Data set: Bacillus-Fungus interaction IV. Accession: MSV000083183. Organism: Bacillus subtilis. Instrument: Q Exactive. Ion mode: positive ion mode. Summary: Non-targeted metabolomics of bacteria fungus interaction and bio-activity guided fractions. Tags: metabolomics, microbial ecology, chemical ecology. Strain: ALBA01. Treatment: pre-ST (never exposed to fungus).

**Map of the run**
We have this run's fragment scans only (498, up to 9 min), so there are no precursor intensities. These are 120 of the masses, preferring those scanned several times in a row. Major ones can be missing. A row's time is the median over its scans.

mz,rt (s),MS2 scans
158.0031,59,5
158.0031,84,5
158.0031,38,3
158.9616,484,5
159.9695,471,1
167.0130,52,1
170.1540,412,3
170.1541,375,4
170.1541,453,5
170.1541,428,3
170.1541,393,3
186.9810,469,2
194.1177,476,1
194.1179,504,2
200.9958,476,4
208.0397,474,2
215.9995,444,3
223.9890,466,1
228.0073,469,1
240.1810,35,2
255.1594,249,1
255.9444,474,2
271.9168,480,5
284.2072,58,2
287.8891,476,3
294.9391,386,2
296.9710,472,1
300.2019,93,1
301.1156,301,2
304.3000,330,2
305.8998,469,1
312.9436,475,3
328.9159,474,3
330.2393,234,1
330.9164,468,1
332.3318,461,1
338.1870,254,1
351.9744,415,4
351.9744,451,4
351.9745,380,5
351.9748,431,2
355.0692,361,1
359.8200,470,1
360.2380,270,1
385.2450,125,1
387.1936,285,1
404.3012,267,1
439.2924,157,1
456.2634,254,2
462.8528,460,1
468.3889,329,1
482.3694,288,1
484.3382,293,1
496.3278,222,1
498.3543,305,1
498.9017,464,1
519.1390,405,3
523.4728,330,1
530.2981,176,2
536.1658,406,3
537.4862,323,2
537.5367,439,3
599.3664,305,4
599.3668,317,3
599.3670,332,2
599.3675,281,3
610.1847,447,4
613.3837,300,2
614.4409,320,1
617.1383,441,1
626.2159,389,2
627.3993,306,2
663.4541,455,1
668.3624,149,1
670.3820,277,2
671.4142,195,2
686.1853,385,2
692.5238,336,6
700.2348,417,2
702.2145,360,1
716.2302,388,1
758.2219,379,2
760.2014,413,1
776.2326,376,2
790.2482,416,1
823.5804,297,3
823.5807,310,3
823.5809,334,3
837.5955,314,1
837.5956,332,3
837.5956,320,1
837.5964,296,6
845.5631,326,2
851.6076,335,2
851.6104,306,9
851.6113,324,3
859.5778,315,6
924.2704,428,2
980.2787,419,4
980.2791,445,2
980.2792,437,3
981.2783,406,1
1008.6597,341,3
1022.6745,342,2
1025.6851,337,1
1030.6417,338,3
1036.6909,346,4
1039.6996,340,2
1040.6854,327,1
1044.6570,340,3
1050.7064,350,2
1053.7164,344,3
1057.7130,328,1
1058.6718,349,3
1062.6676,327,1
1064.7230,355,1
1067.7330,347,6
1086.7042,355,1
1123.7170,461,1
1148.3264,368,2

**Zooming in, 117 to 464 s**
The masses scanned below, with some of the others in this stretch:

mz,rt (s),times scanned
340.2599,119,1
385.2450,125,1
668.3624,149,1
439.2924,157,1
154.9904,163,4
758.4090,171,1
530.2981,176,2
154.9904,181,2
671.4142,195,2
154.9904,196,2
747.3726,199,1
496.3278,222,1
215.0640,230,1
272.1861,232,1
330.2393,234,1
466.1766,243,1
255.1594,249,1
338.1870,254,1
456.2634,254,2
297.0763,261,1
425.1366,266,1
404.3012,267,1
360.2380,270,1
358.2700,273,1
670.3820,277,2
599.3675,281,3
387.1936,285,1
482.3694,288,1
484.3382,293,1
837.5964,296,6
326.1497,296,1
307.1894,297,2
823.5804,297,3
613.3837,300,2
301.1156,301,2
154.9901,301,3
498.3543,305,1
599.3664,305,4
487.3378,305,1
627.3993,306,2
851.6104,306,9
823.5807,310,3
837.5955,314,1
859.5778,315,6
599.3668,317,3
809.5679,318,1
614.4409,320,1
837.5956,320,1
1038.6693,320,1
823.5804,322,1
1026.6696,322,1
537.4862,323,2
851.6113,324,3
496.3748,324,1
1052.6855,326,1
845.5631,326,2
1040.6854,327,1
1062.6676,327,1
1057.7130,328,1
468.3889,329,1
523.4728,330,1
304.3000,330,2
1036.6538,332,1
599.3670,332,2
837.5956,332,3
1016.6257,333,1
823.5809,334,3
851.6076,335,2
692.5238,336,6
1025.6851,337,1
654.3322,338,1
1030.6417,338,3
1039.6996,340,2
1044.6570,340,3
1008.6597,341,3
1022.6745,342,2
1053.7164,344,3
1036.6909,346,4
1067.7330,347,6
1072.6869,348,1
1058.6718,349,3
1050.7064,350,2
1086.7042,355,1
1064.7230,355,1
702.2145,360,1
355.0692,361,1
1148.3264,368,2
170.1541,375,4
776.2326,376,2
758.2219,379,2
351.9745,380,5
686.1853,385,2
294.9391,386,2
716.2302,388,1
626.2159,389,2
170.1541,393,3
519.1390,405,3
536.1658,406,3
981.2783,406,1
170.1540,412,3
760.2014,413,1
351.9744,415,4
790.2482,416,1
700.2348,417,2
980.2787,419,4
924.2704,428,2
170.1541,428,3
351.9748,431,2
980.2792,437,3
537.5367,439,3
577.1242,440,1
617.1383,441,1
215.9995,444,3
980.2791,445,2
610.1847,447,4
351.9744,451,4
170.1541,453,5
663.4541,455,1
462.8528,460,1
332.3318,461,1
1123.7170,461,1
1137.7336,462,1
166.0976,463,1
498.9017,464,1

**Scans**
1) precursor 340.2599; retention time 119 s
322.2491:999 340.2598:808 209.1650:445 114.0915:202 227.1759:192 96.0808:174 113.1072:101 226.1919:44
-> Composition C18H34N3O3+; not identified further. Likely class: Lactams.
Annotated peaks: m/z 96.0808 C6H10N+ | m/z 113.1072 C6H13N2+ | m/z 114.0915 C6H12NO+ | m/z 209.1650 C12H21N2O+ | m/z 226.1919 C12H24N3O+ | m/z 227.1759 C12H23N2O2+ | m/z 322.2491 C18H32N3O2+ (loss of H2O) | m/z 340.2598 precursor

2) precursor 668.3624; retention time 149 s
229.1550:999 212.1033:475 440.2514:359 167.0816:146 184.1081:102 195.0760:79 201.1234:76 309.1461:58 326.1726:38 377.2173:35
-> C30H50N7O10+; most likely C30H49N7O10 as [M+H]+. No structure assigned. Likely class: Peptidomimetics.
Annotated peaks: m/z 167.0816 C8H11N2O2+ | m/z 184.1081 C8H14N3O2+ | m/z 195.0760 C9H11N2O3+ | m/z 201.1234 C9H17N2O3+ | m/z 212.1033 C9H14N3O3+ | m/z 229.1550 C11H21N2O3+ | m/z 440.2514 C20H34N5O6+

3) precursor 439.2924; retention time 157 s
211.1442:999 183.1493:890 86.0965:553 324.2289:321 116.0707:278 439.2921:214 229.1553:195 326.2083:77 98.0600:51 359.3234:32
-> C22H39N4O5+; most likely C22H38N4O5 as [M+H]+. No structure assigned. Likely class: Polypeptides.
Possible structures for C22H38N4O5 [M+H]+ (probability): 0.07 CC(C)CC(N)C(=O)N1CCCC1C(=O)NC(CC(C)C)C(=O)N1CCCC1C(=O)O (in silico) | 0.04 CCC(C)C(N)C(=O)N1CCCC1C(=O)NC(CC(C)C)C(=O)N1CCCC1C(=O)O (in silico) | 0.03 CCC(C)C(NC(=O)C1CCCN1C(=O)C(N)CC(C)C)C(=O)N1CCCC1C(=O)O (in silico) | 0.86 not listed
Annotated peaks: m/z 86.0965 C5H12N+ | m/z 98.0600 C5H8NO+ | m/z 116.0707 C5H10NO2+ | m/z 183.1493 C10H19N2O+ | m/z 211.1442 C11H19N2O2+ | m/z 229.1553 C11H21N2O3+ | m/z 324.2289 C17H30N3O3+ | m/z 326.2083 C16H28N3O4+ | m/z 439.2921 precursor

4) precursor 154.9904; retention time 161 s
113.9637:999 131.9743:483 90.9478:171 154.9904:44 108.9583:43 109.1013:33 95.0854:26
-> Reads as inorganic or metal-containing ion.

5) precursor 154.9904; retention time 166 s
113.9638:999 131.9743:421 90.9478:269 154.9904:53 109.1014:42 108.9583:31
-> Reads as inorganic or metal-containing ion.

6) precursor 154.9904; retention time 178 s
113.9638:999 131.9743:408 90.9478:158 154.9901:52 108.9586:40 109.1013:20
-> Reads as inorganic or metal-containing ion.

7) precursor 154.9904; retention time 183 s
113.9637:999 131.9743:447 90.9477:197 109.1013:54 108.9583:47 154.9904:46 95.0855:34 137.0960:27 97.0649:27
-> Probably not a sample metabolite as such: iron adduct ion, FeC4H7N2O+.

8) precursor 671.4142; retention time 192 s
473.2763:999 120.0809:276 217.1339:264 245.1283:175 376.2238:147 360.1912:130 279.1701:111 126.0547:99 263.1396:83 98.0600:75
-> C35H55N6O7+; most likely C35H54N6O7 as [M+H]+. No structure assigned. Likely class: Polypeptides.
Possible structures for C35H54N6O7 [M+H]+ (probability): 0.47 CC(C)CC(NC(=O)C(Cc1ccccc1)NC(=O)C1CCCN1C(=O)C1CCCN1C(=O)C(NC(=O)C(N)C(C)C)C(C)C)C(=O)O | 0.03 CCC(C)C(NC(=O)C(Cc1ccccc1)NC(=O)C1CCCN1C(=O)C1CCCN1C(=O)C(NC(=O)C(N)C(C)C)C(C)C)C(=O)O (in silico) | 0.50 not listed
Annotated peaks: m/z 98.0600 C5H8NO+ | m/z 120.0809 C8H10N+ | m/z 126.0547 C6H8NO2+ | m/z 217.1339 C13H17N2O+ | m/z 245.1283 C14H17N2O2+ | m/z 263.1396 C14H19N2O3+ | m/z 279.1701 C15H23N2O3+ | m/z 360.1912 C19H26N3O4+ | m/z 376.2238 C20H30N3O4+ | m/z 473.2763 C25H37N4O5+

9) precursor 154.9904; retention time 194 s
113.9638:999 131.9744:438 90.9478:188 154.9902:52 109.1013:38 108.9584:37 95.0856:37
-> Reads as inorganic or metal-containing ion.

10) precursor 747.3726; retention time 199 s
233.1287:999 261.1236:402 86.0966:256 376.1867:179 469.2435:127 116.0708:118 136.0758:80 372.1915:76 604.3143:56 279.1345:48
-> C39H51N6O9+; most likely C39H50N6O9 as [M+H]+. No structure assigned. Likely class: Polypeptides.
Possible structures for C39H50N6O9 [M+H]+ (probability): 0.18 CC(C)CC(NC(=O)C(Cc1ccccc1)NC(=O)C1CCC(=O)N1)C(=O)N1CCCC1C(=O)NC(Cc1ccc(O)cc1)C(=O)N1CCCC1C(=O)O (in silico) | 0.82 not listed
Annotated peaks: m/z 86.0966 C5H12N+ | m/z 116.0708 C5H10NO2+ | m/z 136.0758 C8H10NO+ | m/z 233.1287 C13H17N2O2+ | m/z 261.1236 C14H17N2O3+ | m/z 372.1915 C20H26N3O4+ | m/z 376.1867 C19H26N3O5+ | m/z 604.3143 C33H42N5O6+

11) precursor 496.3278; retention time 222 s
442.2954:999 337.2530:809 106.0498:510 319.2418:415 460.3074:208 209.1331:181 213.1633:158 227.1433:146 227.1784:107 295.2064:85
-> C27H45NO7, seen as [M+H]+. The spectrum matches Ser-CA, CC(CCC(=O)NC(CO)C(=O)O)C1CCC2C3C(O)CC4CC(O)CCC4(C)C3CC(O)C12C (MSI level 2). Compound class: Steroids and steroid derivatives.
Annotated peaks: m/z 106.0498 C3H8NO3+ | m/z 209.1331 C16H17+ | m/z 213.1633 C16H21+ | m/z 227.1433 C16H19O+ | m/z 319.2418 C24H31+ | m/z 337.2530 C24H33O+ | m/z 442.2954 C27H40NO4+ (loss of 3 H2O) | m/z 460.3074 C27H42NO5+ (loss of 2 H2O)

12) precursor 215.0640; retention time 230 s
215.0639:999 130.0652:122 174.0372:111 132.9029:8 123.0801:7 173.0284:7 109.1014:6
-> Composition C12H11N2S+; not identified further. Likely class: Indoles and derivatives.
Annotated peaks: m/z 130.0652 C9H8N+ (loss of C3H3NS) | m/z 174.0372 C10H8NS+ (loss of C2H3N) | m/z 215.0639 precursor

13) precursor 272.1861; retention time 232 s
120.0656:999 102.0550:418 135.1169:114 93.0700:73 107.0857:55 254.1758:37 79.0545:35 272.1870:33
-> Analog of Thr-C9:0 (CCCCCCCCC(=O)NC(C(=O)O)C(C)O); mass difference +12.0000, +C. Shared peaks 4, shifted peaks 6. Likely C14H25NO4, observed as [M+H]+. The scaffold is a hypothesis.
Annotated peaks: m/z 79.0545 C6H7+ | m/z 93.0700 C7H9+ | m/z 102.0550 C4H8NO2+ | m/z 107.0857 C8H11+ | m/z 120.0656 C4H10NO3+ | m/z 135.1169 C10H15+ | m/z 254.1758 C14H24NO3+ (loss of H2O) | m/z 272.1870 precursor

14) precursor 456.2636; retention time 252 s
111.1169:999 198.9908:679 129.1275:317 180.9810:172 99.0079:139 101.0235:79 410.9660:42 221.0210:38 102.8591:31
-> C20H42NO8S+; most likely C20H38O8S as [M+NH4]+. No structure assigned. Likely class: Fatty Acyls.
Annotated peaks: m/z 99.0079 C4H3O3+ | m/z 101.0235 C4H5O3+ | m/z 111.1169 C8H15+ | m/z 129.1275 C8H17O+ | m/z 180.9810 C4H5O6S+ | m/z 198.9908 C4H7O7S+

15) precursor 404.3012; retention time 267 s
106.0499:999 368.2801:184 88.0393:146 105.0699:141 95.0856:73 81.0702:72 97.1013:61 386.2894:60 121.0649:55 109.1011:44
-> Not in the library, but it fragments like Ser-C17:0 (CCCCCCCCCCCCCCCCC(=O)NC(CO)C(=O)O) offset by +46.0055 = +CH2O2. (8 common, 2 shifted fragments) Ion C21H42NO6+, neutral C21H41NO6. The link is tentative.
Annotated peaks: m/z 81.0702 C6H9+ | m/z 88.0393 C3H6NO2+ | m/z 95.0856 C7H11+ | m/z 97.1013 C7H13+ | m/z 106.0499 C3H8NO3+ | m/z 109.1011 C8H13+ | m/z 386.2894 C21H40NO5+ (loss of H2O)

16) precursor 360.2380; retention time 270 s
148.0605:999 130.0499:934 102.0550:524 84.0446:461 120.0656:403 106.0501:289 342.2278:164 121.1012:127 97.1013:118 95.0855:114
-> C18H34NO6+; most likely C18H33NO6 as [M+H]+. No structure assigned. Likely class: Carboxylic acids and derivatives.
Possible structures for C18H33NO6 [M+H]+ (probability): 0.12 3-hydroxytridecanoyl glutamic acid, CCCCCCCCCCC(O)CC(=O)NC(CCC(=O)O)C(=O)O (in silico) | 0.88 not listed
Annotated peaks: m/z 84.0446 C4H6NO+ | m/z 95.0855 C7H11+ | m/z 97.1013 C7H13+ | m/z 102.0550 C4H8NO2+ | m/z 106.0501 C3H8NO3+ | m/z 120.0656 C4H10NO3+ | m/z 121.1012 C9H13+ | m/z 130.0499 C5H8NO3+ | m/z 148.0605 C5H10NO4+ | m/z 342.2278 C18H32NO5+ (loss of H2O)

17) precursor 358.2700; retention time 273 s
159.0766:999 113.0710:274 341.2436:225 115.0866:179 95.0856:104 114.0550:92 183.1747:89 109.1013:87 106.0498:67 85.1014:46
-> [M+H]+ of Citrulline-C12:0 (C18H35N3O4); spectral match. C(CCNC(N)=O)C(NC(=O)CCCCCCCCCCC)C(=O)O Branching and double-bond position are not determined by this spectrum.
Annotated peaks: m/z 85.1014 C6H13+ | m/z 95.0856 C7H11+ | m/z 109.1013 C8H13+ | m/z 113.0710 C5H9N2O+ | m/z 114.0550 C5H8NO2+ | m/z 115.0866 C5H11N2O+ | m/z 159.0766 C6H11N2O3+ | m/z 183.1747 C12H23O+ | m/z 341.2436 C18H33N2O4+ (loss of NH3)

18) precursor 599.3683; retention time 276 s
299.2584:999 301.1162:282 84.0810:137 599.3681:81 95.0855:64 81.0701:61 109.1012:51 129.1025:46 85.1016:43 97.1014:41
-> Small ions: 109.1012 C8H13+, 95.0855 C7H11+, 84.0810 C5H10N+, 81.0701 C6H9+. No formula scored well. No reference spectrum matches.

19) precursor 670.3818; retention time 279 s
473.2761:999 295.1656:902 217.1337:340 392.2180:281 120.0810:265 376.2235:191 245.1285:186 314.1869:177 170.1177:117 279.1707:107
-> C35H52N5O8+; most likely C35H51N5O8 as [M+H]+. No structure assigned. Likely class: Polypeptides.
Annotated peaks: m/z 120.0810 C8H10N+ | m/z 170.1177 C9H16NO2+ | m/z 217.1337 C13H17N2O+ | m/z 245.1285 C14H17N2O2+ | m/z 279.1707 C15H23N2O3+ | m/z 295.1656 C15H23N2O4+ | m/z 314.1869 C18H24N3O2+ | m/z 376.2235 C20H30N3O4+ | m/z 392.2180 C20H30N3O5+ | m/z 473.2761 C25H37N4O5+

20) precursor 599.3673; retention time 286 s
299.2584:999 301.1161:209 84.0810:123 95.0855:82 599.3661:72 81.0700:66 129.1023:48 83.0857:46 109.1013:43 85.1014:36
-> Small ions: 95.0855 C7H11+, 84.0810 C5H10N+, 81.0700 C6H9+. No formula scored well. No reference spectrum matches.

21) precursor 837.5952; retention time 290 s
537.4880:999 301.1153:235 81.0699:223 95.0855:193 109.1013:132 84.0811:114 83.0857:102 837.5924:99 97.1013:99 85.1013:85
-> C43H86N2O11P+; most likely C43H85N2O11P as [M+H]+. No structure assigned. Likely class: Glycerophospholipids.
Possible structures for C43H85N2O11P [M+H]+ (probability): 0.17 CCCCCCCCCCCCCCCC(=O)OC(COC(=O)CCCCCCCCCCCCCC)COP(=O)(O)OCC(O)COC(=O)C(N)CCCCN | 0.06 CCCCCCCCCCCCCCCC(=O)OCC(COP(=O)(O)OCC(O)COC(=O)C(N)CCCCN)OC(=O)CCCCCCCCCCCCCC (in silico) | 0.77 not listed
Annotated peaks: m/z 81.0699 C6H9+ | m/z 83.0857 C6H11+ | m/z 84.0811 C5H10N+ | m/z 85.1013 C6H13+ | m/z 95.0855 C7H11+ | m/z 97.1013 C7H13+ | m/z 109.1013 C8H13+ | m/z 537.4880 C34H65O4+ | m/z 837.5924 precursor

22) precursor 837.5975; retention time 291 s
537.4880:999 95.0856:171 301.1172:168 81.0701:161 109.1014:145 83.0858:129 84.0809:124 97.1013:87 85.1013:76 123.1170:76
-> C43H86N2O11P+; most likely C43H85N2O11P as [M+H]+. No structure assigned. Likely class: Glycerophospholipids.
Possible structures for C43H85N2O11P [M+H]+ (probability): 0.17 CCCCCCCCCCCCCCCC(=O)OC(COC(=O)CCCCCCCCCCCCCC)COP(=O)(O)OCC(O)COC(=O)C(N)CCCCN | 0.06 CCCCCCCCCCCCCCCC(=O)OCC(COP(=O)(O)OCC(O)COC(=O)C(N)CCCCN)OC(=O)CCCCCCCCCCCCCC (in silico) | 0.77 not listed
Annotated peaks: m/z 81.0701 C6H9+ | m/z 83.0858 C6H11+ | m/z 84.0809 C5H10N+ | m/z 85.1013 C6H13+ | m/z 95.0856 C7H11+ | m/z 97.1013 C7H13+ | m/z 109.1014 C8H13+ | m/z 123.1170 C9H15+ | m/z 537.4880 C34H65O4+

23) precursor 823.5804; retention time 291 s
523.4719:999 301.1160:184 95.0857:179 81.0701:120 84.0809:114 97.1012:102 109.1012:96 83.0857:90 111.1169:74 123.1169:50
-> [M+H]+ of C42H83N2O11P; a weak lead is CCCCCCCCCCCCCCC(=O)OCC(COP(=O)(O)OCC(O)COC(=O)C(N)CCCCN)OC(=O)CCCCCCCCCCCCCC or something close to it. Likely class: Glycerophospholipids.
Possible structures for C42H83N2O11P [M+H]+ (probability): 0.32 CCCCCCCCCCCCCCC(=O)OCC(COP(=O)(O)OCC(O)COC(=O)C(N)CCCCN)OC(=O)CCCCCCCCCCCCCC | 0.06 CC(C)CCCCCCCCCCCC(=O)OCC(COP(=O)(O)OCC(O)COC(=O)C(N)CCCCN)OC(=O)CCCCCCCCCCCC(C)C (in silico) | 0.62 not listed
Annotated peaks: m/z 81.0701 C6H9+ | m/z 83.0857 C6H11+ | m/z 84.0809 C5H10N+ | m/z 95.0857 C7H11+ | m/z 97.1012 C7H13+ | m/z 109.1012 C8H13+ | m/z 111.1169 C8H15+ | m/z 123.1169 C9H15+ | m/z 301.1160 C9H22N2O7P+ | m/z 523.4719 C33H63O4+

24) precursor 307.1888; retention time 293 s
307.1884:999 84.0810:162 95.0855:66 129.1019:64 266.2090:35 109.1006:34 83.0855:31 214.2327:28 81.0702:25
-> Small ions: 109.1006 C8H13+, 95.0855 C7H11+, 84.0810 C5H10N+, 83.0855 C6H11+, 81.0702 C6H9+. No formula scored well. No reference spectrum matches.

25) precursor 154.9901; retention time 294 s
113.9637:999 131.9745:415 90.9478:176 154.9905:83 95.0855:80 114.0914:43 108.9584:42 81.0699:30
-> Probably not a sample metabolite as such: iron adduct ion, FeC4H7N2O+.

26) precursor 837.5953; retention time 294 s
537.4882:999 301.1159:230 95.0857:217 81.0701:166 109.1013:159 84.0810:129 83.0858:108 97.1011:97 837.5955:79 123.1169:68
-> C43H86N2O11P+; most likely C43H85N2O11P as [M+H]+. No structure assigned. Likely class: Glycerophospholipids.
Possible structures for C43H85N2O11P [M+H]+ (probability): 0.17 CCCCCCCCCCCCCCCC(=O)OC(COC(=O)CCCCCCCCCCCCCC)COP(=O)(O)OCC(O)COC(=O)C(N)CCCCN | 0.06 CCCCCCCCCCCCCCCC(=O)OCC(COP(=O)(O)OCC(O)COC(=O)C(N)CCCCN)OC(=O)CCCCCCCCCCCCCC (in silico) | 0.77 not listed
Annotated peaks: m/z 81.0701 C6H9+ | m/z 83.0858 C6H11+ | m/z 84.0810 C5H10N+ | m/z 95.0857 C7H11+ | m/z 97.1011 C7H13+ | m/z 109.1013 C8H13+ | m/z 123.1169 C9H15+ | m/z 301.1159 C9H22N2O7P+ | m/z 537.4882 C34H65O4+ | m/z 837.5955 precursor

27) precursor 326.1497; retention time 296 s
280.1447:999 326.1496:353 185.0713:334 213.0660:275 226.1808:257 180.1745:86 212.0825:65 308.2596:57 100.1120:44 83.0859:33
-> C18H20N3O3+; most likely C18H19N3O3 as [M+H]+. No structure assigned.
Possible structures for C18H19N3O3 [M+H]+ (probability): 0.05 CCC(C)C(NC(=O)c1cc2c(cn1)[nH]c1ccccc12)C(=O)O | 0.04 CC(C)CC(NC(=O)c1nccc2c1[nH]c1ccccc12)C(=O)O (in silico) | 0.03 CC(C)CC(NC(=O)c1cc2c(cn1)[nH]c1ccccc12)C(=O)O | 0.88 not listed
Annotated peaks: m/z 100.1120 C6H14N+ | m/z 185.0713 C11H9N2O+ | m/z 212.0825 C12H10N3O+ | m/z 213.0660 C12H9N2O2+ | m/z 280.1447 C17H18N3O+ (loss of CH2O2) | m/z 326.1496 precursor

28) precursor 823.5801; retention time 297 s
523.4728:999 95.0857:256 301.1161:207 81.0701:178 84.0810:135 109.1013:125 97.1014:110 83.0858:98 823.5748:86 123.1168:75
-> [M+H]+ of C42H83N2O11P; a weak lead is CCCCCCCCCCCCCCC(=O)OCC(COP(=O)(O)OCC(O)COC(=O)C(N)CCCCN)OC(=O)CCCCCCCCCCCCCC or something close to it. Likely class: Glycerophospholipids.
Possible structures for C42H83N2O11P [M+H]+ (probability): 0.32 CCCCCCCCCCCCCCC(=O)OCC(COP(=O)(O)OCC(O)COC(=O)C(N)CCCCN)OC(=O)CCCCCCCCCCCCCC | 0.06 CC(C)CCCCCCCCCCCC(=O)OCC(COP(=O)(O)OCC(O)COC(=O)C(N)CCCCN)OC(=O)CCCCCCCCCCCC(C)C (in silico) | 0.62 not listed
Annotated peaks: m/z 81.0701 C6H9+ | m/z 83.0858 C6H11+ | m/z 84.0810 C5H10N+ | m/z 95.0857 C7H11+ | m/z 97.1014 C7H13+ | m/z 109.1013 C8H13+ | m/z 123.1168 C9H15+ | m/z 301.1161 C9H22N2O7P+ | m/z 523.4728 C33H63O4+ | m/z 823.5748 precursor

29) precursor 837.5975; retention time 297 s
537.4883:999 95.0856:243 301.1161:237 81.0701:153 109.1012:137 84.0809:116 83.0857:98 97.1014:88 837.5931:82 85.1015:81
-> C43H86N2O11P+; most likely C43H85N2O11P as [M+H]+. No structure assigned. Likely class: Glycerophospholipids.
Possible structures for C43H85N2O11P [M+H]+ (probability): 0.17 CCCCCCCCCCCCCCCC(=O)OC(COC(=O)CCCCCCCCCCCCCC)COP(=O)(O)OCC(O)COC(=O)C(N)CCCCN | 0.06 CCCCCCCCCCCCCCCC(=O)OCC(COP(=O)(O)OCC(O)COC(=O)C(N)CCCCN)OC(=O)CCCCCCCCCCCCCC (in silico) | 0.77 not listed
Annotated peaks: m/z 81.0701 C6H9+ | m/z 83.0857 C6H11+ | m/z 84.0809 C5H10N+ | m/z 85.1015 C6H13+ | m/z 95.0856 C7H11+ | m/z 97.1014 C7H13+ | m/z 109.1012 C8H13+ | m/z 301.1161 C9H22N2O7P+ | m/z 537.4883 C34H65O4+ | m/z 837.5931 precursor

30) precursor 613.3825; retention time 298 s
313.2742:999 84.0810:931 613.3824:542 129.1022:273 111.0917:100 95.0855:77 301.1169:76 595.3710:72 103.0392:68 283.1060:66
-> Formula candidates: C33H54N2NaO7+, score 0.59; C30H53N4O9+, score 0.09. Top candidate: [M+Na]+ of C33H54N2O7. Assuming C33H54N2NaO7+: peaks explained: 595.3710 C33H52N2NaO6+, 313.2742 C19H37O3+, 301.1169 C14H18N2NaO4+, 283.1060 C14H16N2NaO3+, 129.1022 C6H13N2O+, 111.0917 C6H11N2+, 103.0392 C4H7O3+, 95.0855 C7H11+, 84.0810 C5H10N+. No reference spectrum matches.

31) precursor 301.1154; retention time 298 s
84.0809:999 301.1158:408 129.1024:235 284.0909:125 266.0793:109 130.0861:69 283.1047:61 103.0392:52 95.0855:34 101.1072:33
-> C9H22N2O7P+; most likely C9H21N2O7P as [M+H]+. No structure assigned.
Possible structures for C9H21N2O7P [M+H]+ (probability): 0.18 NCCCCC(N)C(=O)OCC(O)COP(=O)(O)O (in silico) | 0.82 not listed
Annotated peaks: m/z 84.0809 C5H10N+ | m/z 103.0392 C4H7O3+ | m/z 129.1024 C6H13N2O+ | m/z 130.0861 C6H12NO2+ | m/z 266.0793 C9H17NO6P+ (loss of H2O + NH3) | m/z 283.1047 C9H20N2O6P+ (loss of H2O) | m/z 301.1158 precursor

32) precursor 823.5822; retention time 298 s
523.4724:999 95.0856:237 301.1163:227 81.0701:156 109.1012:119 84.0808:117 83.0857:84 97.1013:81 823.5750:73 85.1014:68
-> [M+H]+ of C42H83N2O11P; a weak lead is CCCCCCCCCCCCCCC(=O)OCC(COP(=O)(O)OCC(O)COC(=O)C(N)CCCCN)OC(=O)CCCCCCCCCCCCCC or something close to it. Likely class: Glycerophospholipids.
Possible structures for C42H83N2O11P [M+H]+ (probability): 0.32 CCCCCCCCCCCCCCC(=O)OCC(COP(=O)(O)OCC(O)COC(=O)C(N)CCCCN)OC(=O)CCCCCCCCCCCCCC | 0.06 CC(C)CCCCCCCCCCCC(=O)OCC(COP(=O)(O)OCC(O)COC(=O)C(N)CCCCN)OC(=O)CCCCCCCCCCCC(C)C (in silico) | 0.62 not listed
Annotated peaks: m/z 81.0701 C6H9+ | m/z 83.0857 C6H11+ | m/z 84.0808 C5H10N+ | m/z 85.1014 C6H13+ | m/z 95.0856 C7H11+ | m/z 97.1013 C7H13+ | m/z 109.1012 C8H13+ | m/z 301.1163 C9H22N2O7P+ | m/z 523.4724 C33H63O4+ | m/z 823.5750 precursor

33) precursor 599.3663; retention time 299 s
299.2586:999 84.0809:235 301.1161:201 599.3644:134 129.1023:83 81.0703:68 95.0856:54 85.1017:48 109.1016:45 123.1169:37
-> Small ions: 129.1023 C6H13N2O+, 95.0856 C7H11+, 84.0809 C5H10N+, 81.0703 C6H9+. No formula scored well. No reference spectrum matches.

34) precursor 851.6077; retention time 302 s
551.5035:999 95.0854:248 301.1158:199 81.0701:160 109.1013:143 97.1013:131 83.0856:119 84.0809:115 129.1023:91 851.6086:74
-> C44H88N2O11P+; most likely C44H87N2O11P as [M+H]+. No structure assigned. Likely class: Glycerophospholipids.
Possible structures for C44H87N2O11P [M+H]+ (probability): 0.29 CCC(C)CCCCCCCCCCCCC(=O)OCC(COP(=O)(O)OCC(O)COC(=O)C(N)CCCCN)OC(=O)CCCCCCCCCCC(C)CC | 0.17 CCCCCCCCCCCCCCCC(=O)OCC(COP(=O)(O)OCC(O)COC(=O)C(N)CCCCN)OC(=O)CCCCCCCCCCCCCCC | 0.13 CCCCCCCCCCCCCCCCC(=O)OCC(COP(=O)(O)OCC(O)COC(=O)C(N)CCCCN)OC(=O)CCCCCCCCCCCCCC | 0.41 not listed
Annotated peaks: m/z 81.0701 C6H9+ | m/z 83.0856 C6H11+ | m/z 84.0809 C5H10N+ | m/z 95.0854 C7H11+ | m/z 97.1013 C7H13+ | m/z 109.1013 C8H13+ | m/z 129.1023 C6H13N2O+ | m/z 301.1158 C9H22N2O7P+ | m/z 551.5035 C35H67O4+ | m/z 851.6086 precursor

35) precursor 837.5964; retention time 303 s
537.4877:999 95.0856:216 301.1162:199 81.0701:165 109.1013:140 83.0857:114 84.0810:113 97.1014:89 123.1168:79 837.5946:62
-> C43H86N2O11P+; most likely C43H85N2O11P as [M+H]+. No structure assigned. Likely class: Glycerophospholipids.
Possible structures for C43H85N2O11P [M+H]+ (probability): 0.17 CCCCCCCCCCCCCCCC(=O)OC(COC(=O)CCCCCCCCCCCCCC)COP(=O)(O)OCC(O)COC(=O)C(N)CCCCN | 0.06 CCCCCCCCCCCCCCCC(=O)OCC(COP(=O)(O)OCC(O)COC(=O)C(N)CCCCN)OC(=O)CCCCCCCCCCCCCC (in silico) | 0.77 not listed
Annotated peaks: m/z 81.0701 C6H9+ | m/z 83.0857 C6H11+ | m/z 84.0810 C5H10N+ | m/z 95.0856 C7H11+ | m/z 97.1014 C7H13+ | m/z 109.1013 C8H13+ | m/z 123.1168 C9H15+ | m/z 301.1162 C9H22N2O7P+ | m/z 537.4877 C34H65O4+ | m/z 837.5946 precursor

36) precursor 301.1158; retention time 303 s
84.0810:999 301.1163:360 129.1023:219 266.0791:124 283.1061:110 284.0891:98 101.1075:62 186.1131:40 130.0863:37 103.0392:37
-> C9H22N2O7P+; most likely C9H21N2O7P as [M+H]+. No structure assigned.
Possible structures for C9H21N2O7P [M+H]+ (probability): 0.18 NCCCCC(N)C(=O)OCC(O)COP(=O)(O)O (in silico) | 0.82 not listed
Annotated peaks: m/z 84.0810 C5H10N+ | m/z 101.1075 C5H13N2+ | m/z 129.1023 C6H13N2O+ | m/z 266.0791 C9H17NO6P+ (loss of H2O + NH3) | m/z 283.1061 C9H20N2O6P+ (loss of H2O) | m/z 284.0891 C9H19NO7P+ (loss of NH3) | m/z 301.1163 precursor

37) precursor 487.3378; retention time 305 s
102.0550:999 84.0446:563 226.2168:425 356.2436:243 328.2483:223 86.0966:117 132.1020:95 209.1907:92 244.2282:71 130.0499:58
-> C25H47N2O7+; most likely C25H46N2O7 as [M+H]+. No structure assigned. Likely class: Carboxylic acids and derivatives.
Possible structures for C25H46N2O7 [M+H]+ (probability): 0.13 Gageotetrin A, CCC(C)CCCCCCCC(O)CC(=O)NC(CCC(=O)O)C(=O)NC(CC(C)C)C(=O)O | 0.06 CCCCCCCCCCCC(O)CC(=O)NC(CCC(=O)O)C(=O)NC(CC(C)C)C(=O)O (in silico) | 0.03 CCCCCCCCCCCC(O)CC(=O)NC(CCC(=O)O)C(=O)NC(C(=O)O)C(C)CC (in silico) | 0.78 not listed
Annotated peaks: m/z 84.0446 C4H6NO+ | m/z 86.0966 C5H12N+ | m/z 102.0550 C4H8NO2+ | m/z 130.0499 C5H8NO3+ | m/z 132.1020 C6H14NO2+ | m/z 209.1907 C14H25O+ | m/z 226.2168 C14H28NO+ | m/z 244.2282 C14H30NO2+ | m/z 328.2483 C18H34NO4+ | m/z 356.2436 C19H34NO5+

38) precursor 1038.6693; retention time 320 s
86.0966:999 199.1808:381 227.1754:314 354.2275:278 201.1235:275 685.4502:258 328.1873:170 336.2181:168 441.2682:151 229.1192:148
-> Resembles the [M+H]+ spectrum of Surfactin B (CC(C)CCCCCCCCC1CC(=O)NC(CCC(=O)O)C(=O)NC(CC(C)C)C(=O)NC(CC(C)C)C(=O)NC(C(C)C)C(=O)NC(CC(=O)O)C(=O)NC(CC(C)C)C(=O)NC(CC(C)C)C(=O)O1, m/z 1022.6748); the precursor differs by +O. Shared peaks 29, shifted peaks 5. So [M+H]+ of C52H91N7O14. Suggests an extra oxygen (hydroxylated or oxidized form). The scaffold is a hypothesis.
Annotated peaks: m/z 86.0966 C5H12N+ | m/z 199.1808 C11H23N2O+ | m/z 201.1235 C9H17N2O3+ | m/z 227.1754 C12H23N2O2+

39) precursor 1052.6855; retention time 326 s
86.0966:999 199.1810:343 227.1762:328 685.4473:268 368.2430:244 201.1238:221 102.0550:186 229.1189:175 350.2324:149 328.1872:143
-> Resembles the [M+H]+ spectrum of Surfactin B (CC(C)CCCCCCCCC1CC(=O)NC(CCC(=O)O)C(=O)NC(CC(C)C)C(=O)NC(CC(C)C)C(=O)NC(C(C)C)C(=O)NC(CC(=O)O)C(=O)NC(CC(C)C)C(=O)NC(CC(C)C)C(=O)O1, m/z 1022.6748); the precursor differs by +CH2O. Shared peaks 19, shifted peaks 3. Likely C53H93N7O14, observed as [M+H]+. The formula is firmer than the structure.
Annotated peaks: m/z 86.0966 C5H12N+ | m/z 102.0550 C4H8NO2+ | m/z 199.1810 C11H23N2O+ | m/z 201.1238 C9H17N2O3+ | m/z 227.1762 C12H23N2O2+

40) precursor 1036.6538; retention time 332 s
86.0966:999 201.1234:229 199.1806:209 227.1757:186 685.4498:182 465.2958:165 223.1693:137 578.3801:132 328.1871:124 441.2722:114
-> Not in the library, but it fragments like Surfactin A (CC(C)CCCCCCCC1CC(=O)NC(CCC(=O)O)C(=O)NC(CC(C)C)C(=O)NC(CC(C)C)C(=O)NC(C(C)C)C(=O)NC(CC(=O)O)C(=O)NC(CC(C)C)C(=O)NC(CC(C)C)C(=O)O1) offset by +27.9949 = +CO. (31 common, 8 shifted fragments) That gives C52H89N7O14 ([M+H]+).
Annotated peaks: m/z 86.0966 C5H12N+ | m/z 199.1806 C11H23N2O+ | m/z 201.1234 C9H17N2O3+ | m/z 223.1693 C14H23O2+ | m/z 227.1757 C12H23N2O2+

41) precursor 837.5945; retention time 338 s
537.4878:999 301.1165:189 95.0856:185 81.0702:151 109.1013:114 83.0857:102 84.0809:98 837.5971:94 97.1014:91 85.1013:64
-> C43H86N2O11P+; most likely C43H85N2O11P as [M+H]+. No structure assigned. Likely class: Glycerophospholipids.
Possible structures for C43H85N2O11P [M+H]+ (probability): 0.17 CCCCCCCCCCCCCCCC(=O)OC(COC(=O)CCCCCCCCCCCCCC)COP(=O)(O)OCC(O)COC(=O)C(N)CCCCN | 0.06 CCCCCCCCCCCCCCCC(=O)OCC(COP(=O)(O)OCC(O)COC(=O)C(N)CCCCN)OC(=O)CCCCCCCCCCCCCC (in silico) | 0.77 not listed
Annotated peaks: m/z 81.0702 C6H9+ | m/z 83.0857 C6H11+ | m/z 84.0809 C5H10N+ | m/z 85.1013 C6H13+ | m/z 95.0856 C7H11+ | m/z 97.1014 C7H13+ | m/z 109.1013 C8H13+ | m/z 301.1165 C9H22N2O7P+ | m/z 537.4878 C34H65O4+ | m/z 837.5971 precursor

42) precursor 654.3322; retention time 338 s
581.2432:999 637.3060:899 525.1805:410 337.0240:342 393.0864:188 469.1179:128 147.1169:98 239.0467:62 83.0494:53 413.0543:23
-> Tentatively CC(C)(C)c1ccc(OP2(=O)OCC3(CO2)COP(=O)(Oc2ccc(C(C)(C)C)cc2C(C)(C)C)OC3)c(C(C)(C)C)c1 (C33H50O8P2, [M+NH4]+). Likely class: Organic phosphoric acids and derivatives.
Possible structures for C33H50O8P2 [M+NH4]+ (probability): 0.66 CC(C)(C)c1ccc(OP2(=O)OCC3(CO2)COP(=O)(Oc2ccc(C(C)(C)C)cc2C(C)(C)C)OC3)c(C(C)(C)C)c1 | 0.34 not listed
Annotated peaks: m/z 83.0494 C5H7O+ | m/z 147.1169 C11H15+ | m/z 239.0467 C11H12O4P+ | m/z 337.0240 C11H15O8P2+ | m/z 393.0864 C15H23O8P2+ | m/z 469.1179 C21H27O8P2+ | m/z 525.1805 C25H35O8P2+ | m/z 581.2432 C29H43O8P2+ (loss of C4H11N) | m/z 637.3060 C33H51O8P2+ (loss of NH3)

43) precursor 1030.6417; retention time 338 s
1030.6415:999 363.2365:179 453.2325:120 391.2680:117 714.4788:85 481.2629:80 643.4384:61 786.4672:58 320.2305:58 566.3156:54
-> C51H89N7NaO13+; most likely C51H89N7O13 as [M+Na]+. No structure assigned. Likely class: Peptidomimetics. This scan alone may not settle the call.
Possible structures for C51H89N7O13 [M+Na]+ (probability): 0.21 Surfactin A, CC(C)CCCCCCCC1CC(=O)NC(CCC(=O)O)C(=O)NC(CC(C)C)C(=O)NC(CC(C)C)C(=O)NC(C(C)C)C(=O)NC(CC(=O)O)C(=O)NC(CC(C)C)C(=O)NC(CC(C)C)C(=O)O1 | 0.12 CCC(C)C1NC(=O)C(CC(C)C)NC(=O)C(CC(=O)O)NC(=O)C(C(C)C)NC(=O)C(CC(C)C)NC(=O)C(CC(C)C)NC(=O)C(CCC(=O)O)NC(=O)CC(CCCCCCCC(C)C)OC1=O | 0.12 CCC(C)CCCCCCC1CC(=O)NC(CCC(=O)O)C(=O)NC(CC(C)C)C(=O)NC(CC(C)C)C(=O)NC(C(C)C)C(=O)NC(CC(=O)O)C(=O)NC(CC(C)C)C(=O)NC(C(C)CC)C(=O)O1 | 0.10 Gageostatin C, CCC(C)CC(C)CCCC=CC(=O)NC(CCC(=O)O)C(=O)NC(CC(C)C)C(=O)NC(CC(C)C)C(=O)NC(C(=O)NC(CC(=O)O)C(=O)NC(CC(C)C)C(=O)NC(CC(C)C)C(=O)O)C(C)C | 0.08 CCC(C)CCCCCCC1CC(=O)NC(CCC(=O)O)C(=O)NC(CC(C)C)C(=O)NC(CC(C)C)C(=O)NC(C(C)C)C(=O)NC(CC(=O)O)C(=O)NC(CC(C)C)C(=O)NC(CC(C)C)C(=O)O1 | 0.37 not listed
Annotated peaks: m/z 786.4672 C41H64N5O10+ | m/z 1030.6415 precursor

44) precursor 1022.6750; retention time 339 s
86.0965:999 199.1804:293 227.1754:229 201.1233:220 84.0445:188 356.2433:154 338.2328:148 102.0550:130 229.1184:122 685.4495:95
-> C52H92N7O13+; most likely C52H91N7O13 as [M+H]+. No structure assigned. Likely class: Peptidomimetics.
Annotated peaks: m/z 84.0445 C4H6NO+ | m/z 86.0965 C5H12N+ | m/z 102.0550 C4H8NO2+ | m/z 199.1804 C11H23N2O+ | m/z 201.1233 C9H17N2O3+ | m/z 227.1754 C12H23N2O2+ | m/z 229.1184 C10H17N2O4+

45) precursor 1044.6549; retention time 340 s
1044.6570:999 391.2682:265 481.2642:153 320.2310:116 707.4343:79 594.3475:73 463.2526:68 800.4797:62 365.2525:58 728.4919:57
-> Comes out with scan 44, and together they fit one molecule, C52H91N7O13, as [M+H]+ there and [M+Na]+ here. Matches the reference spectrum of Surfactin B. Formula C52H91N7O13, ion [M+Na]+, structure CC(C)CCCCCCCCC1CC(=O)NC(CCC(=O)O)C(=O)NC(CC(C)C)C(=O)NC(CC(C)C)C(=O)NC(C(C)C)C(=O)NC(CC(=O)O)C(=O)NC(CC(C)C)C(=O)NC(CC(C)C)C(=O)O1. Chain, branch and double-bond positions are not determined. Compound class: Peptidomimetics.
Annotated peaks: m/z 320.2310 C16H31N3NaO2+ | m/z 1044.6570 precursor

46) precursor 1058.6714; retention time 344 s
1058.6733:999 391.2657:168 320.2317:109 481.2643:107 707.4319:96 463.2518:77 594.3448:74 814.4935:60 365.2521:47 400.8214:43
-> C53H93N7NaO13+; most likely C53H93N7O13 as [M+Na]+. No structure assigned. Likely class: Peptidomimetics.
Possible structures for C53H93N7O13 [M+Na]+ (probability): 0.18 Surfactin C, CC(C)CCCCCCCCCC1CC(O)=NC(CCC(=O)O)C(O)=NC(CC(C)C)C(O)=NC(CC(C)C)C(O)=NC(C(C)C)C(O)=NC(CC(=O)O)C(O)=NC(CC(C)C)C(O)=NC(CC(C)C)C(=O)O1 | 0.10 CC(C)CCCCCCCCCCC1OC(=O)C(CC(C)C)NC(=O)C(CC(C)C)NC(=O)C(CC(=O)O)NC(=O)C(C(C)C)NC(=O)C(CC(C)C)NC(=O)C(CC(C)C)NC(=O)C(CCC(=O)O)NC1=O | 0.07 CCCCCCCCCCCCC1CC(=O)NC(CCC(=O)O)C(=O)NC(CC(C)C)C(=O)NC(CC(C)C)C(=O)NC(C(C)C)C(=O)NC(CC(=O)O)C(=O)NC(CC(C)C)C(=O)NC(CC(C)C)C(=O)O1 | 0.06 CCC(C)CCCCCCCCC1CC(O)=NC(CCC(=O)O)C(O)=NC(CC(C)C)C(O)=NC(CC(C)C)C(O)=NC(C(C)C)C(O)=NC(CC(=O)O)C(O)=NC(CC(C)C)C(O)=NC(CC(C)C)C(=O)O1 | 0.05 CCC(C)CCCCCCCCC1CC(=O)NC(CCC(=O)O)C(=O)NC(CC(C)C)C(=O)NC(CC(C)C)C(=O)NC(C(C)C)C(=O)NC(CC(=O)O)C(=O)NC(CC(C)C)C(=O)NC(C(C)CC)C(=O)O1 | 0.54 not listed
Annotated peaks: m/z 320.2317 C16H31N3NaO2+ | m/z 1058.6733 precursor

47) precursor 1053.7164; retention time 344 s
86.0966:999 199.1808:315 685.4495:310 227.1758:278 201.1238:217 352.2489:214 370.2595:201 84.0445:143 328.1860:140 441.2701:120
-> Comes out with scan 46, and together they fit one molecule, C53H93N7O13, as [M+Na]+ there and [M+NH4]+ here. [M+NH4]+ of C53H93N7O13; a weak lead is CCCCCCCCCCCCC1CC(=O)NC(CCC(=O)O)C(=O)NC(CC(C)C)C(=O)NC(CC(C)C)C(=O)NC(C(C)C)C(=O)NC(CC(=O)O)C(=O)NC(CC(C)C)C(=O)NC(CC(C)C)C(=O)O1 or something close to it. Likely class: Peptidomimetics.
Possible structures for C53H93N7O13 [M+NH4]+ (probability): 0.06 CCCCCCCCCCCCC1CC(=O)NC(CCC(=O)O)C(=O)NC(CC(C)C)C(=O)NC(CC(C)C)C(=O)NC(C(C)C)C(=O)NC(CC(=O)O)C(=O)NC(CC(C)C)C(=O)NC(CC(C)C)C(=O)O1 | 0.06 Surfactin C, CC(C)CCCCCCCCCC1CC(O)=NC(CCC(=O)O)C(O)=NC(CC(C)C)C(O)=NC(CC(C)C)C(O)=NC(C(C)C)C(O)=NC(CC(=O)O)C(O)=NC(CC(C)C)C(O)=NC(CC(C)C)C(=O)O1 | 0.88 not listed
Annotated peaks: m/z 84.0445 C4H6NO+ | m/z 86.0966 C5H12N+ | m/z 199.1808 C11H23N2O+ | m/z 201.1238 C9H17N2O3+ | m/z 227.1758 C12H23N2O2+ | m/z 328.1860 C15H26N3O5+

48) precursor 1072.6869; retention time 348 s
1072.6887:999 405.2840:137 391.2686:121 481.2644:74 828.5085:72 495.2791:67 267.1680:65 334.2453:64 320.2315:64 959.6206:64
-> [M+Na]+ of C54H95N7O13; probably Surfactin D, CC(C)CCCCCCCCCCC1CC(=O)NC(CCC(=O)O)C(=O)NC(CC(C)C)C(=O)NC(CC(C)C)C(=O)NC(C(C)C)C(=O)NC(CC(=O)O)C(=O)NC(CC(C)C)C(=O)NC(CC(C)C)C(=O)O1 or a near isomer. Likely class: Peptidomimetics.
Annotated peaks: m/z 267.1680 C12H24N2NaO3+ | m/z 320.2315 C16H31N3NaO2+ | m/z 1072.6887 precursor

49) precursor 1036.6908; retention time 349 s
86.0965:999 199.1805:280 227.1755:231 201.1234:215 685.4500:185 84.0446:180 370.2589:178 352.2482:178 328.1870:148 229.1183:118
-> Elutes with scan 47, and the two masses fit one molecule, C53H93N7O13, as [M+NH4]+ there and [M+H]+ here. That would make the ion C53H94N7O13+.
Annotated peaks: m/z 84.0446 C4H6NO+ | m/z 86.0965 C5H12N+ | m/z 199.1805 C11H23N2O+ | m/z 201.1234 C9H17N2O3+ | m/z 227.1755 C12H23N2O2+ | m/z 229.1183 C10H17N2O4+

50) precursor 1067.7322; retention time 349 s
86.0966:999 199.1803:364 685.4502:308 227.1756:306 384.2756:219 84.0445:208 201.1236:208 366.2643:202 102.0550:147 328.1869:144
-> Comes out with scan 48, and the two masses fit one molecule, C54H95N7O13, as [M+Na]+ there and [M+NH4]+ here. Surfactin D, CC(C)CCCCCCCCCCC1CC(=O)NC(CCC(=O)O)C(=O)NC(CC(C)C)C(=O)NC(CC(C)C)C(=O)NC(C(C)C)C(=O)NC(CC(=O)O)C(=O)NC(CC(C)C)C(=O)NC(CC(C)C)C(=O)O1 or a close isomer (C54H95N7O13, [M+NH4]+). Likely class: Peptidomimetics.
Possible structures for C54H95N7O13 [M+NH4]+ (probability): 0.14 Surfactin D, CC(C)CCCCCCCCCCC1CC(=O)NC(CCC(=O)O)C(=O)NC(CC(C)C)C(=O)NC(CC(C)C)C(=O)NC(C(C)C)C(=O)NC(CC(=O)O)C(=O)NC(CC(C)C)C(=O)NC(CC(C)C)C(=O)O1 | 0.04 CCCCCCCCCCCCCC1CC(=O)NC(CCC(=O)O)C(=O)NC(CC(C)C)C(=O)NC(CC(C)C)C(=O)NC(C(C)C)C(=O)NC(CC(=O)O)C(=O)NC(CC(C)C)C(=O)NC(CC(C)C)C(=O)O1 (in silico) | 0.82 not listed
Annotated peaks: m/z 84.0445 C4H6NO+ | m/z 86.0966 C5H12N+ | m/z 102.0550 C4H8NO2+ | m/z 199.1803 C11H23N2O+ | m/z 201.1236 C9H17N2O3+ | m/z 227.1756 C12H23N2O2+

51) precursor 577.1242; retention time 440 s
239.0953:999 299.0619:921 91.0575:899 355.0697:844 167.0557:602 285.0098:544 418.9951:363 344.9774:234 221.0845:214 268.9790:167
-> Reads as siloxane background ion.

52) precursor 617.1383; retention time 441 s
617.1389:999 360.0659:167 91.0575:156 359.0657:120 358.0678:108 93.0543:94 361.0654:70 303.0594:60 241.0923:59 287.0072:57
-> Small ions: 93.0543 C3H9O3+. No formula scored well. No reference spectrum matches.

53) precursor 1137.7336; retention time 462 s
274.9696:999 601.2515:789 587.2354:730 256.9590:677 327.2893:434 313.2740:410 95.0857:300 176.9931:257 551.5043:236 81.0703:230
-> Small ions: 95.0857 C7H11+, 81.0703 C6H9+. No formula scored well. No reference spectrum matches.

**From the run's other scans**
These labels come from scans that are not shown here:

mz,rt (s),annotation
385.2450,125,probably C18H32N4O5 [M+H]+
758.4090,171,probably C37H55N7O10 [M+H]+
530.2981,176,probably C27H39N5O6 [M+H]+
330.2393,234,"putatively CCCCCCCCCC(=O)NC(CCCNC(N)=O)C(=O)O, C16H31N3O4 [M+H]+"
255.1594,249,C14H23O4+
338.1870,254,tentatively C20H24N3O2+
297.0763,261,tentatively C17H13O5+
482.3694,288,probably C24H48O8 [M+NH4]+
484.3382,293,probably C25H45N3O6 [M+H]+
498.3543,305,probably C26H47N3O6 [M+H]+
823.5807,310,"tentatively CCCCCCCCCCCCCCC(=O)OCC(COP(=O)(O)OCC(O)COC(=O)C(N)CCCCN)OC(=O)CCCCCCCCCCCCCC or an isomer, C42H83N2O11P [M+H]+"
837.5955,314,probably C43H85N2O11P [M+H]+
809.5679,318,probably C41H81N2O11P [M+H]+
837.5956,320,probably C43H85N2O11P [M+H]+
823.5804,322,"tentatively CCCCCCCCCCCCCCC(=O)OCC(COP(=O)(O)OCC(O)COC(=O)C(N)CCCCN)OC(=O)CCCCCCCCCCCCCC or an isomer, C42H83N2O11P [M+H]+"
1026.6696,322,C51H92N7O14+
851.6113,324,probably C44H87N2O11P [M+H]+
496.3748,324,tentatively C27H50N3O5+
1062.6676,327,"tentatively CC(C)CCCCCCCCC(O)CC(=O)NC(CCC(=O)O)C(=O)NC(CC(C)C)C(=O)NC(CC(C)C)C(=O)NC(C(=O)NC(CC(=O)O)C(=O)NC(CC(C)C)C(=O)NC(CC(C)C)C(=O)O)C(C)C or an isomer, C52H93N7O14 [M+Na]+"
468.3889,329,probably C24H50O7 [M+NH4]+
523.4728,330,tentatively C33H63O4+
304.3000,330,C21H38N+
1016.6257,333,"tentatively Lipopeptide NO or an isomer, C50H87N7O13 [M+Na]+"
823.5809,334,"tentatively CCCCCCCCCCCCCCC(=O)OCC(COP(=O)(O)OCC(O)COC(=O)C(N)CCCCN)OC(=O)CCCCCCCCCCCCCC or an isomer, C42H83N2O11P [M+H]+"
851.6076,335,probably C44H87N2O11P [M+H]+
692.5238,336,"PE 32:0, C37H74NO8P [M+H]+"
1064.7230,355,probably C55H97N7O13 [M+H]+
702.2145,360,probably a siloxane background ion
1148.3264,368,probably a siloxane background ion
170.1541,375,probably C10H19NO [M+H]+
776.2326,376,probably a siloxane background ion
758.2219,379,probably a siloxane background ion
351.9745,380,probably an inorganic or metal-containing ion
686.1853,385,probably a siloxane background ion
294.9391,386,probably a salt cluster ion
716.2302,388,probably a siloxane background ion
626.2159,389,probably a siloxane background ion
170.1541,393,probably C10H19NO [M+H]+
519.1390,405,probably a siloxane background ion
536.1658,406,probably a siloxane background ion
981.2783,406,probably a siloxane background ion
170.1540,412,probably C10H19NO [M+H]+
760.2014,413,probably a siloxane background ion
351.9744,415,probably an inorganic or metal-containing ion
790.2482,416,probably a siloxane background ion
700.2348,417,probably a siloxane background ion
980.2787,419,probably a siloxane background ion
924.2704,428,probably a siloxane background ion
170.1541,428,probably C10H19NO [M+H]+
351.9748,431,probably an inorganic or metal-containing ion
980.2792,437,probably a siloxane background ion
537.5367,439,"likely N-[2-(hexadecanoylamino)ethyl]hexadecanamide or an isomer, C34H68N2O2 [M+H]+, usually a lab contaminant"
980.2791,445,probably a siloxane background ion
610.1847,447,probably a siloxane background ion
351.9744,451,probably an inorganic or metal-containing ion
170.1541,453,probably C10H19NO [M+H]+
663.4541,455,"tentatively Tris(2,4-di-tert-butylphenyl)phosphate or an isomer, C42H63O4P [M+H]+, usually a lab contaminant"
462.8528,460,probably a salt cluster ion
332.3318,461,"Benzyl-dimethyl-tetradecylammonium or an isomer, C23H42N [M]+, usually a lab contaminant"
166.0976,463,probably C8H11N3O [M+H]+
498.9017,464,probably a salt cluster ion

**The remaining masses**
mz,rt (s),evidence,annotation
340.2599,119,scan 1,C18H34N3O3+
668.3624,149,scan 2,probably C30H49N7O10 [M+H]+
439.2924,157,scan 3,probably C22H38N4O5 [M+H]+
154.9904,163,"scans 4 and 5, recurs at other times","probably an inorganic or metal-containing ion (perhaps background, or a peak's tail)"
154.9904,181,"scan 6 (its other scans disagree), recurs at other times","probably an inorganic or metal-containing ion (perhaps background, or a peak's tail)"
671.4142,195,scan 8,probably C35H54N6O7 [M+H]+
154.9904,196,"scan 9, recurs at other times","probably an inorganic or metal-containing ion (perhaps background, or a peak's tail)"
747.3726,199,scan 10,probably C39H50N6O9 [M+H]+
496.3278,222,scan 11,"putatively Ser-CA, C27H45NO7 [M+H]+"
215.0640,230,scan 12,C12H11N2S+
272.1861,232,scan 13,probably C14H25NO4 [M+H]+
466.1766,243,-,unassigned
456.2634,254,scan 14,probably C20H38O8S [M+NH4]+
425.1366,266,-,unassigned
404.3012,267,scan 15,C21H42NO6+
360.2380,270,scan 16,probably C18H33NO6 [M+H]+
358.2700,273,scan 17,"putatively Citrulline-C12:0 or an isomer, C18H35N3O4 [M+H]+"
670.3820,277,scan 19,probably C35H51N5O8 [M+H]+
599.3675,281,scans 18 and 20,unassigned
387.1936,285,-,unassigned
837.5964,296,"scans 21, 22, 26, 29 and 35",probably C43H85N2O11P [M+H]+
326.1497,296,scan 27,probably C18H19N3O3 [M+H]+
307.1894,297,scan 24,unassigned
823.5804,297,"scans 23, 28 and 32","tentatively CCCCCCCCCCCCCCC(=O)OCC(COP(=O)(O)OCC(O)COC(=O)C(N)CCCCN)OC(=O)CCCCCCCCCCCCCC or an isomer, C42H83N2O11P [M+H]+"
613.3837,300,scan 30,unassigned
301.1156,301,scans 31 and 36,probably C9H21N2O7P [M+H]+
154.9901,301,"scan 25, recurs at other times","probably an iron adduct ion (perhaps background, or a peak's tail)"
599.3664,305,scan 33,unassigned
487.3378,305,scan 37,probably C25H46N2O7 [M+H]+
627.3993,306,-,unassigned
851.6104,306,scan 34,probably C44H87N2O11P [M+H]+
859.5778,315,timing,probably [M+Na]+ of the molecule that gives 837.5955 (C43H85N2O11P)
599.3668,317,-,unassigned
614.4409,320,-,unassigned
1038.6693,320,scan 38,probably C52H91N7O14 [M+H]+
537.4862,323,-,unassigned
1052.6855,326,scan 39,probably C53H93N7O14 [M+H]+
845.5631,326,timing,probably [M+Na]+ of the molecule that gives 823.5804 (C42H83N2O11P)
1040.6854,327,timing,probably [M+H]+ of the molecule that gives 1062.6676 (C52H93N7O14)
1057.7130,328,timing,probably [M+NH4]+ of the molecule that gives 1062.6676 (C52H93N7O14)
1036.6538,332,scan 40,probably C52H89N7O14 [M+H]+
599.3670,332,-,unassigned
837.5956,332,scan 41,probably C43H85N2O11P [M+H]+
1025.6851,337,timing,probably [M+NH4]+ of the molecule that gives 1030.6417 (C51H89N7O13)
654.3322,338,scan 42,"tentatively CC(C)(C)c1ccc(OP2(=O)OCC3(CO2)COP(=O)(Oc2ccc(C(C)(C)C)cc2C(C)(C)C)OC3)c(C(C)(C)C)c1, C33H50O8P2 [M+NH4]+, usually a lab contaminant"
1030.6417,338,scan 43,probably C51H89N7O13 [M+Na]+
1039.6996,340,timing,probably [M+NH4]+ of the molecule that gives 1044.6570 (putatively Surfactin B or an isomer)
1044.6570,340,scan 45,"putatively Surfactin B or an isomer, C52H91N7O13 [M+Na]+"
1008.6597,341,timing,probably [M+H]+ of the molecule that gives 1030.6417 (C51H89N7O13)
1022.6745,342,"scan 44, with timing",probably [M+H]+ of the molecule that gives 1044.6570 (putatively Surfactin B or an isomer)
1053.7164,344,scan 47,"tentatively CCCCCCCCCCCCC1CC(=O)NC(CCC(=O)O)C(=O)NC(CC(C)C)C(=O)NC(CC(C)C)C(=O)NC(C(C)C)C(=O)NC(CC(=O)O)C(=O)NC(CC(C)C)C(=O)NC(CC(C)C)C(=O)O1 or an isomer, C53H93N7O13 [M+NH4]+"
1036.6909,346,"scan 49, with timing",probably [M+H]+ of the molecule that gives 1053.7164 (C53H93N7O13)
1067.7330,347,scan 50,"Surfactin D or an isomer, C54H95N7O13 [M+NH4]+"
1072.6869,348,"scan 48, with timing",probably [M+Na]+ of the molecule that gives 1067.7330 (Surfactin D or an isomer)
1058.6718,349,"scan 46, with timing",probably [M+Na]+ of the molecule that gives 1053.7164 (C53H93N7O13)
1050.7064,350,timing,probably [M+H]+ of the molecule that gives 1067.7330 (Surfactin D or an isomer)
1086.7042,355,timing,probably [M+Na]+ of the molecule that gives 1064.7230 (C55H97N7O13)
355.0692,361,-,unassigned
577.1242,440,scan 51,probably a siloxane background ion
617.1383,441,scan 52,unassigned
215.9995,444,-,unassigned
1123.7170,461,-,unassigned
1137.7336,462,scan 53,unassigned

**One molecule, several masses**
- At 314 s, 2 masses probably come from one molecule, C43H85N2O11P: 837.5955 [M+H]+ and 859.5778 [M+Na]+.
- At 322 s, 2 masses probably come from one molecule, tentatively CCCCCCCCCCCCCCC(=O)OCC(COP(=O)(O)OCC(O)COC(=O)C(N)CCCCN)OC(=O)CCCCCCCCCCCCCC or an isomer (C42H83N2O11P): 823.5804 [M+H]+ and 845.5631 [M+Na]+.
- At 327 s, 3 masses probably come from one molecule, tentatively CC(C)CCCCCCCCC(O)CC(=O)NC(CCC(=O)O)C(=O)NC(CC(C)C)C(=O)NC(CC(C)C)C(=O)NC(C(=O)NC(CC(=O)O)C(=O)NC(CC(C)C)C(=O)NC(CC(C)C)C(=O)O)C(C)C or an isomer (C52H93N7O14): 1062.6676 [M+Na]+, 1040.6854 [M+H]+ and 1057.7130 [M+NH4]+.
- At 338 s, 3 masses probably come from one molecule, C51H89N7O13: 1030.6417 [M+Na]+, 1008.6597 [M+H]+ and 1025.6851 [M+NH4]+.
- At 340 s, 3 masses probably come from one molecule, putatively Surfactin B or an isomer (C52H91N7O13): 1044.6570 [M+Na]+, 1022.6745 [M+H]+ and 1039.6996 [M+NH4]+.
- At 344 s, 3 masses probably come from one molecule, tentatively CCCCCCCCCCCCC1CC(=O)NC(CCC(=O)O)C(=O)NC(CC(C)C)C(=O)NC(CC(C)C)C(=O)NC(C(C)C)C(=O)NC(CC(=O)O)C(=O)NC(CC(C)C)C(=O)NC(CC(C)C)C(=O)O1 or an isomer (C53H93N7O13): 1053.7164 [M+NH4]+, 1036.6909 [M+H]+ and 1058.6718 [M+Na]+.
- At 347 s, 3 masses probably come from one molecule, Surfactin D or an isomer (C54H95N7O13): 1067.7330 [M+NH4]+, 1050.7064 [M+H]+ and 1072.6869 [M+Na]+.
- At 355 s, 2 masses probably come from one molecule, C55H97N7O13: 1064.7230 [M+H]+ and 1086.7042 [M+Na]+.